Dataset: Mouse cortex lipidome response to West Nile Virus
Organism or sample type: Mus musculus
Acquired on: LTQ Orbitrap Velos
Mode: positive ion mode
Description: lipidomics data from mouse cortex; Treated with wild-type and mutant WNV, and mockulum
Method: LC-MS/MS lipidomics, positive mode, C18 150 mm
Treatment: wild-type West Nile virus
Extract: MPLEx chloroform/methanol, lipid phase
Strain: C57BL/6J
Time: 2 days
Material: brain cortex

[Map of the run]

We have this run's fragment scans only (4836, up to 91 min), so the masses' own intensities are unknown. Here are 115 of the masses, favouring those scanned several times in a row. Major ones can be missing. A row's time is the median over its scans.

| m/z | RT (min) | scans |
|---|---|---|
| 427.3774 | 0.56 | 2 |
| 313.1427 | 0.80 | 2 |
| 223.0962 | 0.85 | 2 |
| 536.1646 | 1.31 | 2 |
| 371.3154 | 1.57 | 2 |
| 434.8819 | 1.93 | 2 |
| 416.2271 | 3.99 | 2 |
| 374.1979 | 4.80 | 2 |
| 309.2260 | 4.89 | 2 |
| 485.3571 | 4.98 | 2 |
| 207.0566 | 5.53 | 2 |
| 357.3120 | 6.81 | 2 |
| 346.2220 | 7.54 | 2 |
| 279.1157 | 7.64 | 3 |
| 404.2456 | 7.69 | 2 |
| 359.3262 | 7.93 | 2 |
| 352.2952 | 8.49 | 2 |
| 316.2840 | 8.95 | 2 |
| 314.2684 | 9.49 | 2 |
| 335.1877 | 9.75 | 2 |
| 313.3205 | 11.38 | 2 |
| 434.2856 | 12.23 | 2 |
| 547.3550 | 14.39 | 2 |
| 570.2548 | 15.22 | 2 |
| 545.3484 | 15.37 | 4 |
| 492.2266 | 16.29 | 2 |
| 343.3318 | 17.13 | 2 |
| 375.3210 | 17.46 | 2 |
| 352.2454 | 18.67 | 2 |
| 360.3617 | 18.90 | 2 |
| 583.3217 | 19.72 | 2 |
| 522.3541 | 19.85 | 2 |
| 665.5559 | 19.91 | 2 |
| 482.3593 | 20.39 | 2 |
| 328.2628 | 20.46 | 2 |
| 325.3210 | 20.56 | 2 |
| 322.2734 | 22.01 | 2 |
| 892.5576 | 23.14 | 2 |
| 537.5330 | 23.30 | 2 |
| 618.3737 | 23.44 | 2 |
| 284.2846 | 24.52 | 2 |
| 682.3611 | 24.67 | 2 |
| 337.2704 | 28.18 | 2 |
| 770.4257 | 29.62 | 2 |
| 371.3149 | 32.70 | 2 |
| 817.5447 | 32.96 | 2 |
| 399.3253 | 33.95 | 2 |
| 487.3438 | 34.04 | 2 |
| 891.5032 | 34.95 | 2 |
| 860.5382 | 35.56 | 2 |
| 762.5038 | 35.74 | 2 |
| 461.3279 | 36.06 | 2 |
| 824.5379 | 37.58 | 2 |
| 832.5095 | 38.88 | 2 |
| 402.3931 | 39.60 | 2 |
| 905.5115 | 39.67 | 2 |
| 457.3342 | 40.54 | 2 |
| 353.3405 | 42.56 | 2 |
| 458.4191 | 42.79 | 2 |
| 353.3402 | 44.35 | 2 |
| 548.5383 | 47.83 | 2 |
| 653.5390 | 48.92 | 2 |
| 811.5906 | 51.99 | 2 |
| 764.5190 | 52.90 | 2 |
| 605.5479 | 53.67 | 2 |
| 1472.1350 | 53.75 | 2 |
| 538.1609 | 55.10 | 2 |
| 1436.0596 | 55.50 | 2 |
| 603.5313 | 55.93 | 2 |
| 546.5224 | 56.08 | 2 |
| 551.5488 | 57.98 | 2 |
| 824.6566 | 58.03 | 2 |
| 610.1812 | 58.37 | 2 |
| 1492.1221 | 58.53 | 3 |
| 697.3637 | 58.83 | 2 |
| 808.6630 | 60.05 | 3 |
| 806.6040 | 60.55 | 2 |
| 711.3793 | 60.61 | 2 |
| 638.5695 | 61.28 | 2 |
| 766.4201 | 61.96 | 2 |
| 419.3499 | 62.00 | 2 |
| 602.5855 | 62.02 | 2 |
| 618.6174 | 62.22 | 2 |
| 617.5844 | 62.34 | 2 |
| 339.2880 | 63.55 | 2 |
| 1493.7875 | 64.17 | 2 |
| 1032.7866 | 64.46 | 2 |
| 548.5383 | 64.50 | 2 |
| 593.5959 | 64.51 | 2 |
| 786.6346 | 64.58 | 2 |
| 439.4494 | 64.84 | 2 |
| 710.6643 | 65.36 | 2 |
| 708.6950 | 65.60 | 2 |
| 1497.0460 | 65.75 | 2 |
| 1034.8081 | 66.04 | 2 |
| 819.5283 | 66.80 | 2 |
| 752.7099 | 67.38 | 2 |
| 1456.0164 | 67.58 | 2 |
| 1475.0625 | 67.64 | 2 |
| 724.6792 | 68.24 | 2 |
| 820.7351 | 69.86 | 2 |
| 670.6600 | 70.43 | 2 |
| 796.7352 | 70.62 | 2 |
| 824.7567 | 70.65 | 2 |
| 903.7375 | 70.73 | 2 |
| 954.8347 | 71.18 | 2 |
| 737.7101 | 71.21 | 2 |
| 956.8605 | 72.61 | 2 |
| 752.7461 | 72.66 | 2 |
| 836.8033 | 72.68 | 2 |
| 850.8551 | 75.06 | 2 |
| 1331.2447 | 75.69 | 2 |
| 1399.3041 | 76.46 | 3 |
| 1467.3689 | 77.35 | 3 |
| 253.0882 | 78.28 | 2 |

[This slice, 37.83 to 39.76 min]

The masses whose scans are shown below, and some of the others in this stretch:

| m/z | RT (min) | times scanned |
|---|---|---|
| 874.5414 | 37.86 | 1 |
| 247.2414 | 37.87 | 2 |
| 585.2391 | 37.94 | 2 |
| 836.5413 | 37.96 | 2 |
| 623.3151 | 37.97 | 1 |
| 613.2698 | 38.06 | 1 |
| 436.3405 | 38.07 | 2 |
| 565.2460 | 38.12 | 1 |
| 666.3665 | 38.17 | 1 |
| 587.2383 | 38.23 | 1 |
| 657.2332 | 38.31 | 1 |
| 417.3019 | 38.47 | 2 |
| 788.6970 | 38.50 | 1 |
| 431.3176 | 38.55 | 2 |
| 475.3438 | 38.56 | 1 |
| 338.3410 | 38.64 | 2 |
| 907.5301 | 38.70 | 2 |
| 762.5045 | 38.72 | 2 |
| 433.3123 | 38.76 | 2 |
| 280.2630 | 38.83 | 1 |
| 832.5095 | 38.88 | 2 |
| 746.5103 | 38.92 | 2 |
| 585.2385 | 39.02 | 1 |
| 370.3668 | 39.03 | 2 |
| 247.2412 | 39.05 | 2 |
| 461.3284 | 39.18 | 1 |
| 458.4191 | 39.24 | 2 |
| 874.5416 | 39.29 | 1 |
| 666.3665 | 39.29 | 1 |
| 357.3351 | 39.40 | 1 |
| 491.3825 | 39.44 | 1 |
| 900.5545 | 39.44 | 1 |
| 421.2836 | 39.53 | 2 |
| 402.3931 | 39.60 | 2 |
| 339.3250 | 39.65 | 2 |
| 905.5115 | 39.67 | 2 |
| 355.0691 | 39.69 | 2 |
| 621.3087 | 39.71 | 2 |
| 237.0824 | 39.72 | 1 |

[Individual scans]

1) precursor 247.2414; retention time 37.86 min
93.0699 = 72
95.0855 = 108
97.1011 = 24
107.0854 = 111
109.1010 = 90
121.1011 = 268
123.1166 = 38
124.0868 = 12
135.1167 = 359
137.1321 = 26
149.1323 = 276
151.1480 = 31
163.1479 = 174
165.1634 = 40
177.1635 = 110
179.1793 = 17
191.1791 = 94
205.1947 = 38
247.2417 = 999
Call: The ion is C18H31+. Confidence 1.00.
Peaks:
  93.0699: C7H9+
  95.0855: C7H11+
  97.1011: C7H13+
  107.0854: C8H11+
  109.1010: C8H13+
  121.1011: C9H13+
  123.1166: C9H15+
  135.1167: C10H15+
  137.1321: C10H17+
  149.1323: C11H17+ (loss of C7H14)
  151.1480: C11H19+ (loss of C7H12)
  163.1479: C12H19+ (loss of C6H12)
  165.1634: C12H21+ (loss of C6H10)
  177.1635: C13H21+ (loss of C5H10)
  179.1793: C13H23+ (loss of C5H8)
  191.1791: C14H23+ (loss of C4H8)
  205.1947: C15H25+ (loss of C3H6)
  247.2417: C18H31+ precursor

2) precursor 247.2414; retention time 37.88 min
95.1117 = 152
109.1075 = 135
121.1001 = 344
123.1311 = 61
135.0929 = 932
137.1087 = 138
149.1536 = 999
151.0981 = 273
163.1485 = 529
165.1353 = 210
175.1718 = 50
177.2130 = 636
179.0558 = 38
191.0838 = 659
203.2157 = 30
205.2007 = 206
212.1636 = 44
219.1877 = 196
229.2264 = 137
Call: The ion is C18H31+. This scan alone may not settle the call. Some main peaks are unassigned, so the spectrum may be mixed.

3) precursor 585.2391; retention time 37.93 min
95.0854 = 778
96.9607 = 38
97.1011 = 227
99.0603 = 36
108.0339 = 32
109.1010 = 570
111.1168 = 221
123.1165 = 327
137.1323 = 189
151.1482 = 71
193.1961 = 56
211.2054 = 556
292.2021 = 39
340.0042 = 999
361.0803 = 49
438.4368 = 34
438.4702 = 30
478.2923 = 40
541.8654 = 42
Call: Fragments with one fitting formula: 151.1482 C11H19+, 137.1323 C10H17+, 123.1165 C9H15+, 111.1168 C8H15+, 109.1010 C8H13+, 97.1011 C7H13+, 95.0854 C7H11+. No formula scored well. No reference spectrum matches.

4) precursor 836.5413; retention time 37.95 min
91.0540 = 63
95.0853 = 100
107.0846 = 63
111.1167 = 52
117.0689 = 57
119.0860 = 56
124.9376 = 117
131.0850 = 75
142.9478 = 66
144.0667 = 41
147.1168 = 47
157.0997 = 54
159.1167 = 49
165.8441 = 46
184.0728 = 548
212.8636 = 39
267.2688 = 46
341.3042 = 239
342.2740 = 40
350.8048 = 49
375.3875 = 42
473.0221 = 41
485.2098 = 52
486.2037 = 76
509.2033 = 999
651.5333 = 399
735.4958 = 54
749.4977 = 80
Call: [M+H]+ of PS 40:6, C46H78NO10P (rule-based lipid annotation).
Peaks:
  91.0540: C7H7+
  95.0853: C7H11+
  107.0846: C8H11+
  111.1167: C8H15+
  117.0689: C9H9+
  119.0860: C9H11+
  131.0850: C10H11+
  147.1168: C11H15+
  159.1167: C12H15+
  267.2688: C18H35O+
  341.3042: C21H41O3+
  735.4958: C42H72O8P+

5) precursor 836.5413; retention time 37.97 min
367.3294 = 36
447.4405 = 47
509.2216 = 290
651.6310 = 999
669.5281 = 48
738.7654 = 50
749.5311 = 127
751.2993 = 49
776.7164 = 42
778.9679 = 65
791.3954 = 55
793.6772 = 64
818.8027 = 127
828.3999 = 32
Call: The ion is C46H79NO10P+. This scan alone may not settle the call.

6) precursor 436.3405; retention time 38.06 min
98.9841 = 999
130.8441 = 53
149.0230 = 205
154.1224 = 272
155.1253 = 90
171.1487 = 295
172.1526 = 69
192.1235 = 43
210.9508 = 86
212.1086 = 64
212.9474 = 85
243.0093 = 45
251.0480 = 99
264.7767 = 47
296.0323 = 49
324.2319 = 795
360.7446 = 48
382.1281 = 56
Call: Best ion formula, uncertain: C26H46NO4+. This scan alone may not settle the call.

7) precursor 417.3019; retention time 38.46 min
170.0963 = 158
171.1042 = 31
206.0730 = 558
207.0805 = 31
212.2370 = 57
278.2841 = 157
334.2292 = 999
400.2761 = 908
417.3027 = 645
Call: Neutral losses: NH3 to 400.2761. Fragments with one fitting formula: 170.0963 C12H12N+. Formula candidates: C26H42ClN2+ 0.47. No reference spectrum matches.

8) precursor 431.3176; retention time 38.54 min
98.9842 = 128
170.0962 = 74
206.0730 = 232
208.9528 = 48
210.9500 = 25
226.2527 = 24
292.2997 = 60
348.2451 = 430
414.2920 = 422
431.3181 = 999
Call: Neutral losses: NH3 to 414.2920. Formula candidates: C27H44ClN2+ 0.60. If right, neutral C27H43ClN2, [M+H]+. Assuming C27H44ClN2+: fragment formulas: 414.2920 C27H41ClN+, 348.2451 C22H35ClN+, 292.2997 C20H38N+, 226.2527 C15H32N+, 206.0730 C12H13ClN+, 170.0962 C12H12N+. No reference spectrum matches.

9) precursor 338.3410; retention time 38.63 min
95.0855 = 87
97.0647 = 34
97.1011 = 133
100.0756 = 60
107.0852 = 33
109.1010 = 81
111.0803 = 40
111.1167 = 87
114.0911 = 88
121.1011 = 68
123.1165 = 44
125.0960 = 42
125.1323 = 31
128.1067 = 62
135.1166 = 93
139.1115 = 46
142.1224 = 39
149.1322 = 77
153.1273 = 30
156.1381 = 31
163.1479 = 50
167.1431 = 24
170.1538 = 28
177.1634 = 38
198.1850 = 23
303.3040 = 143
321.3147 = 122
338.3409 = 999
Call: Likely formula C22H43NO ([M+H]+, ion C22H44NO+). Confidence 0.96. Likely class: Fatty Acyls.
Peaks:
  95.0855: C7H11+
  97.0647: C6H9O+
  97.1011: C7H13+
  100.0756: C5H10NO+
  107.0852: C8H11+
  109.1010: C8H13+
  111.0803: C7H11O+
  111.1167: C8H15+
  114.0911: C6H12NO+
  121.1011: C9H13+
  123.1165: C9H15+
  125.0960: C8H13O+
  125.1323: C9H17+
  128.1067: C7H14NO+
  135.1166: C10H15+
  139.1115: C9H15O+
  142.1224: C8H16NO+
  149.1322: C11H17+
  153.1273: C10H17O+
  156.1381: C9H18NO+
  163.1479: C12H19+
  167.1431: C11H19O+
  170.1538: C10H20NO+
  177.1634: C13H21+
  198.1850: C12H24NO+
  303.3040: C22H39+ (loss of H2O + NH3)
  321.3147: C22H41O+ (loss of NH3)
  338.3409: C22H44NO+ precursor

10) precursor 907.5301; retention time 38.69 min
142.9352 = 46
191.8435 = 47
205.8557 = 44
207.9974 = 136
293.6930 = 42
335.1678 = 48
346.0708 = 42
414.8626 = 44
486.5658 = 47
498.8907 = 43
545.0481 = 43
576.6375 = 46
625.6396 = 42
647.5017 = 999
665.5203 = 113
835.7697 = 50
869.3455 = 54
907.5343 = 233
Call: Best ion formula, uncertain: C49H80O13P+. This scan alone may not settle the call. Confidence 0.72.

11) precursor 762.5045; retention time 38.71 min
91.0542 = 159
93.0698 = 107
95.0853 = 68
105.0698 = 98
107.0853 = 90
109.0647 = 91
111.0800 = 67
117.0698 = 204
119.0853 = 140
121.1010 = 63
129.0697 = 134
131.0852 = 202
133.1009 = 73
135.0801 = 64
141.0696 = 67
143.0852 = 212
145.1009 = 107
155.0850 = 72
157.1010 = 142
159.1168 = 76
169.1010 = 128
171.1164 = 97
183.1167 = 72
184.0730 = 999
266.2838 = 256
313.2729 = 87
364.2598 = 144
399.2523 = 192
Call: The ion is C43H73NO8P+. Confidence 0.99. Likely class: Glycerophospholipids.
Peaks:
  91.0542: C7H7+
  93.0698: C7H9+
  95.0853: C7H11+
  105.0698: C8H9+
  107.0853: C8H11+
  109.0647: C7H9O+
  111.0800: C7H11O+
  117.0698: C9H9+
  119.0853: C9H11+
  121.1010: C9H13+
  129.0697: C10H9+
  131.0852: C10H11+
  133.1009: C10H13+
  135.0801: C9H11O+
  141.0696: C11H9+
  143.0852: C11H11+
  145.1009: C11H13+
  155.0850: C12H11+
  157.1010: C12H13+
  159.1168: C12H15+
  169.1010: C13H13+
  171.1164: C13H15+
  183.1167: C14H15+
  184.0730: C5H15NO4P+
  266.2838: C18H36N+
  313.2729: C19H37O3+
  364.2598: C18H39NO4P+
  399.2523: C25H35O4+

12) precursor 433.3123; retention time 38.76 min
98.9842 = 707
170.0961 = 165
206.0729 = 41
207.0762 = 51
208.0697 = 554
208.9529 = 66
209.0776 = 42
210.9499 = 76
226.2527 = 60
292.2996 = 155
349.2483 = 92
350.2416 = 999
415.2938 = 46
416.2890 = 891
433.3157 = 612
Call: Fragments with one fitting formula: 170.0961 C12H12N+. Formula candidates: C22H42N4NaO3+ 0.23. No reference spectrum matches.

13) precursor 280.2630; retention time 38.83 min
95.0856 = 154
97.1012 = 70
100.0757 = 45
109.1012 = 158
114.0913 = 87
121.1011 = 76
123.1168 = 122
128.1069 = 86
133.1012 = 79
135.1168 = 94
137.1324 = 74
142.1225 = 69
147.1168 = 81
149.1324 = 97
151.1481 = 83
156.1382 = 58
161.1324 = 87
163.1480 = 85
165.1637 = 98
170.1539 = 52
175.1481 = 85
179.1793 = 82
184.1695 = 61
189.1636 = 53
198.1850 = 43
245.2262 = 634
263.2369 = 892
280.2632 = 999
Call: The ion is C18H34NO+. Confidence 1.00.
Peaks:
  95.0856: C7H11+
  97.1012: C7H13+
  100.0757: C5H10NO+
  109.1012: C8H13+
  114.0913: C6H12NO+
  121.1011: C9H13+
  123.1168: C9H15+
  128.1069: C7H14NO+
  133.1012: C10H13+
  135.1168: C10H15+
  137.1324: C10H17+
  142.1225: C8H16NO+
  147.1168: C11H15+
  149.1324: C11H17+
  151.1481: C11H19+
  156.1382: C9H18NO+
  163.1480: C12H19+
  165.1637: C12H21+
  170.1539: C10H20NO+
  179.1793: C13H23+
  184.1695: C11H22NO+ (loss of C7H12)
  198.1850: C12H24NO+ (loss of C6H10)
  245.2262: C18H29+ (loss of H2O + NH3)
  263.2369: C18H31O+ (loss of NH3)
  280.2632: C18H34NO+ precursor

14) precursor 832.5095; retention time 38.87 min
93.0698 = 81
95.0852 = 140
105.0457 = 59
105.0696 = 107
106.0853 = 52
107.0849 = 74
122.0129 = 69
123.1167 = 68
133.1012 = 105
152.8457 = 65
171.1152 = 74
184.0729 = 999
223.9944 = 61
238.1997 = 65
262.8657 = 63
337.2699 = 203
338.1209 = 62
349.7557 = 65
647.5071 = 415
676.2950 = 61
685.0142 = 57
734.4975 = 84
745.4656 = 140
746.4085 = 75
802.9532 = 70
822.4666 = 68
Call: Fragments are those of a phosphatidylserine. Mass fits PS 40:8, C46H74NO10P, as [M+H]+. Only the total of carbons and double bonds is known.
Peaks:
  93.0698: C7H9+
  95.0852: C7H11+
  105.0696: C8H9+
  106.0853: C4H12NO2+
  107.0849: C8H11+
  123.1167: C9H15+
  133.1012: C10H13+
  223.9944: C5H7NO7P+
  338.1209: C9H25NO10P+

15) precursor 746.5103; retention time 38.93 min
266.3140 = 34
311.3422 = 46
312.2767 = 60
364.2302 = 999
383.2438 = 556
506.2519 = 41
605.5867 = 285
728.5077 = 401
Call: Best ion formula, uncertain: C43H73NO7P+. This scan alone may not settle the call.

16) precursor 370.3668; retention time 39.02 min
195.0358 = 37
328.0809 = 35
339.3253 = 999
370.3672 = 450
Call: Best ion formula, uncertain: C23H48NO2+. Confidence 0.79.
Peaks:
  339.3253: C22H43O2+ (loss of CH5N)
  370.3672: C23H48NO2+ precursor

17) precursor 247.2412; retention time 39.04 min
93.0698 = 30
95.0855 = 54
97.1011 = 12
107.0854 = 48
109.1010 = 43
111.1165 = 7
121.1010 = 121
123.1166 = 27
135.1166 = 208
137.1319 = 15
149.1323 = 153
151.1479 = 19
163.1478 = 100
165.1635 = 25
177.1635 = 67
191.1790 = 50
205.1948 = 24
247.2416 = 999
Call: The ion is C18H31+. Confidence 1.00.
Peaks:
  93.0698: C7H9+
  95.0855: C7H11+
  97.1011: C7H13+
  107.0854: C8H11+
  109.1010: C8H13+
  121.1010: C9H13+
  123.1166: C9H15+
  135.1166: C10H15+
  137.1319: C10H17+
  149.1323: C11H17+ (loss of C7H14)
  151.1479: C11H19+ (loss of C7H12)
  163.1478: C12H19+ (loss of C6H12)
  165.1635: C12H21+ (loss of C6H10)
  177.1635: C13H21+ (loss of C5H10)
  191.1790: C14H23+ (loss of C4H8)
  205.1948: C15H25+ (loss of C3H6)
  247.2416: C18H31+ precursor

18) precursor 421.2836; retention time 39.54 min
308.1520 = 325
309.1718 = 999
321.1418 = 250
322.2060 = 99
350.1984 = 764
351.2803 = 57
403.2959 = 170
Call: Best ion formula, uncertain: C27H37N2O2+. Confidence 0.65.
Peaks:
  308.1520: C19H20N2O2+•
  309.1718: C20H23NO2+•
  350.1984: C22H26N2O2+•
  351.2803: C24H35N2+ (loss of C3H2O2)

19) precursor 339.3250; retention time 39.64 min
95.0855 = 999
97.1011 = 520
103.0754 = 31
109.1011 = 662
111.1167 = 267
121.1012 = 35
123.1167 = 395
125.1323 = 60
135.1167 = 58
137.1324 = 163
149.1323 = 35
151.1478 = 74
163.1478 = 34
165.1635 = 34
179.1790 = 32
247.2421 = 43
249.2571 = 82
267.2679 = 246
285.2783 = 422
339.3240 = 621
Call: The ion is C22H43O2+. Confidence 0.98.
Peaks:
  95.0855: C7H11+
  97.1011: C7H13+
  109.1011: C8H13+
  111.1167: C8H15+
  123.1167: C9H15+
  125.1323: C9H17+
  135.1167: C10H15+
  137.1324: C10H17+
  151.1478: C11H19+
  249.2571: C18H33+ (loss of C4H10O2)
  267.2679: C18H35O+ (loss of C4H8O)
  285.2783: C18H37O2+ (loss of C4H6)
  339.3240: C22H43O2+ precursor

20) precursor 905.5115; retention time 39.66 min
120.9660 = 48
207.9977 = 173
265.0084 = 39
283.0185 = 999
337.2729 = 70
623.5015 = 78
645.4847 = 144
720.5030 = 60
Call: Likely formula C47H79O13P ([M+Na]+, ion C47H79NaO13P+). Confidence 0.98. Likely class: Glycerophospholipids.
Peaks:
  283.0185: C6H13NaO9P+
  337.2729: C21H37O3+

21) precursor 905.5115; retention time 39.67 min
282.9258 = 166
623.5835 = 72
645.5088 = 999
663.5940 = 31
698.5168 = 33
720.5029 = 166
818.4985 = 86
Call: Likely formula C47H79O13P ([M+Na]+, ion C47H79NaO13P+). Confidence 0.91. Likely class: Glycerophospholipids. This scan alone may not settle the call.

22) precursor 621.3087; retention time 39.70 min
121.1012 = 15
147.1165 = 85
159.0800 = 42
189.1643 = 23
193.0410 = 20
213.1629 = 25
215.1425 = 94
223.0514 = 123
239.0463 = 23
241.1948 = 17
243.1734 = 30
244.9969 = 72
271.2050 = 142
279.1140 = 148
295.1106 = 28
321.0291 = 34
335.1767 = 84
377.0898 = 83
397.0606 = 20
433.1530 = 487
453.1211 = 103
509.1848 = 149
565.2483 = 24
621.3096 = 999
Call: Likely formula C33H50O7P2 ([M+H]+, ion C33H51O7P2+). Confidence 0.94. Likely class: Benzene and substituted derivatives.
Peaks:
  147.1165: C11H15+
  159.0800: C11H11O+
  189.1643: C14H21+
  213.1629: C16H21+
  215.1425: C15H19O+
  223.0514: C11H12O3P+
  239.0463: C11H12O4P+
  243.1734: C17H23O+
  244.9969: C5H11O7P2+
  271.2050: C19H27O+
  279.1140: C15H20O3P+
  295.1106: C22H15O+
  321.0291: C11H15O7P2+
  335.1767: C19H28O3P+
  377.0898: C15H23O7P2+
  397.0606: C17H19O7P2+
  433.1530: C19H31O7P2+
  453.1211: C21H27O7P2+
  509.1848: C25H35O7P2+
  565.2483: C29H43O7P2+ (loss of C4H8)
  621.3096: C33H51O7P2+ precursor

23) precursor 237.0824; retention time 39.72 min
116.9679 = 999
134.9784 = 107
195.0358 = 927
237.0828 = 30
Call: Likely inorganic or metal-containing ion. Confidence 0.93.

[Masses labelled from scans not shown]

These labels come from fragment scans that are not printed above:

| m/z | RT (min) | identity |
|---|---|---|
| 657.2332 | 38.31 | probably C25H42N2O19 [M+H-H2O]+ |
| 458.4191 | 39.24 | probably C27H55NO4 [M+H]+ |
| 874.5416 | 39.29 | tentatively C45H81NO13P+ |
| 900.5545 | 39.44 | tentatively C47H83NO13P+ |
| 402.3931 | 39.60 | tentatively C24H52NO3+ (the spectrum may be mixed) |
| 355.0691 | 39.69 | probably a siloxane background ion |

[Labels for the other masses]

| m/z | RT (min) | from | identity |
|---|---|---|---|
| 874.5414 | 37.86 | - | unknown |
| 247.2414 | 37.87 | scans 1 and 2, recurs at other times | C18H31+ (perhaps background, or a peak's tail) |
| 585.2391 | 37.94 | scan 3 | unknown |
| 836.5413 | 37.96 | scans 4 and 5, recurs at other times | PS 40:6, C46H78NO10P [M+H]+ (perhaps background, or a peak's tail) |
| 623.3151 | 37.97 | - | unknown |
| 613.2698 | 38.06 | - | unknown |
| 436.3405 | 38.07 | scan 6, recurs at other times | tentatively C26H46NO4+ (perhaps background, or a peak's tail) |
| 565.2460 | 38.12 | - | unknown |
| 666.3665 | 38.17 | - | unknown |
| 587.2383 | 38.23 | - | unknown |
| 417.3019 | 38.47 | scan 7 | unknown |
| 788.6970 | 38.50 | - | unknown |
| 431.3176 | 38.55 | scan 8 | unknown |
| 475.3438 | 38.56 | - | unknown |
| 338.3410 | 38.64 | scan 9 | probably C22H43NO [M+H]+ |
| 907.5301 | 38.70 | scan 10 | tentatively C49H80O13P+ |
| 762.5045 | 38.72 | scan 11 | C43H73NO8P+ |
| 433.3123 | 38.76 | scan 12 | unknown |
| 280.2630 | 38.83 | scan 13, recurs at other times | C18H34NO+ (perhaps background, or a peak's tail) |
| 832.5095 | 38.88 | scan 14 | PS 40:8, C46H74NO10P [M+H]+ |
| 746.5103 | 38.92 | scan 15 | tentatively C43H73NO7P+ |
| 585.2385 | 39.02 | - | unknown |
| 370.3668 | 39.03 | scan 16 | tentatively C23H48NO2+ |
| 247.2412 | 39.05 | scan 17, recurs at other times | C18H31+ (perhaps background, or a peak's tail) |
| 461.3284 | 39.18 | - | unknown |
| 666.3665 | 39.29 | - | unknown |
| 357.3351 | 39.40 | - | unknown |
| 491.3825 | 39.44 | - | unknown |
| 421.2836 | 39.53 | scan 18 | tentatively C27H37N2O2+ |
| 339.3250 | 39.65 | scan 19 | C22H43O2+ |
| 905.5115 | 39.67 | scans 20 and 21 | probably C47H79O13P [M+Na]+ |
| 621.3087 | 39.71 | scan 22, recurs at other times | probably C33H50O7P2 [M+H]+ (perhaps background, or a peak's tail) |
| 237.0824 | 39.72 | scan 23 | probably an inorganic or metal-containing ion |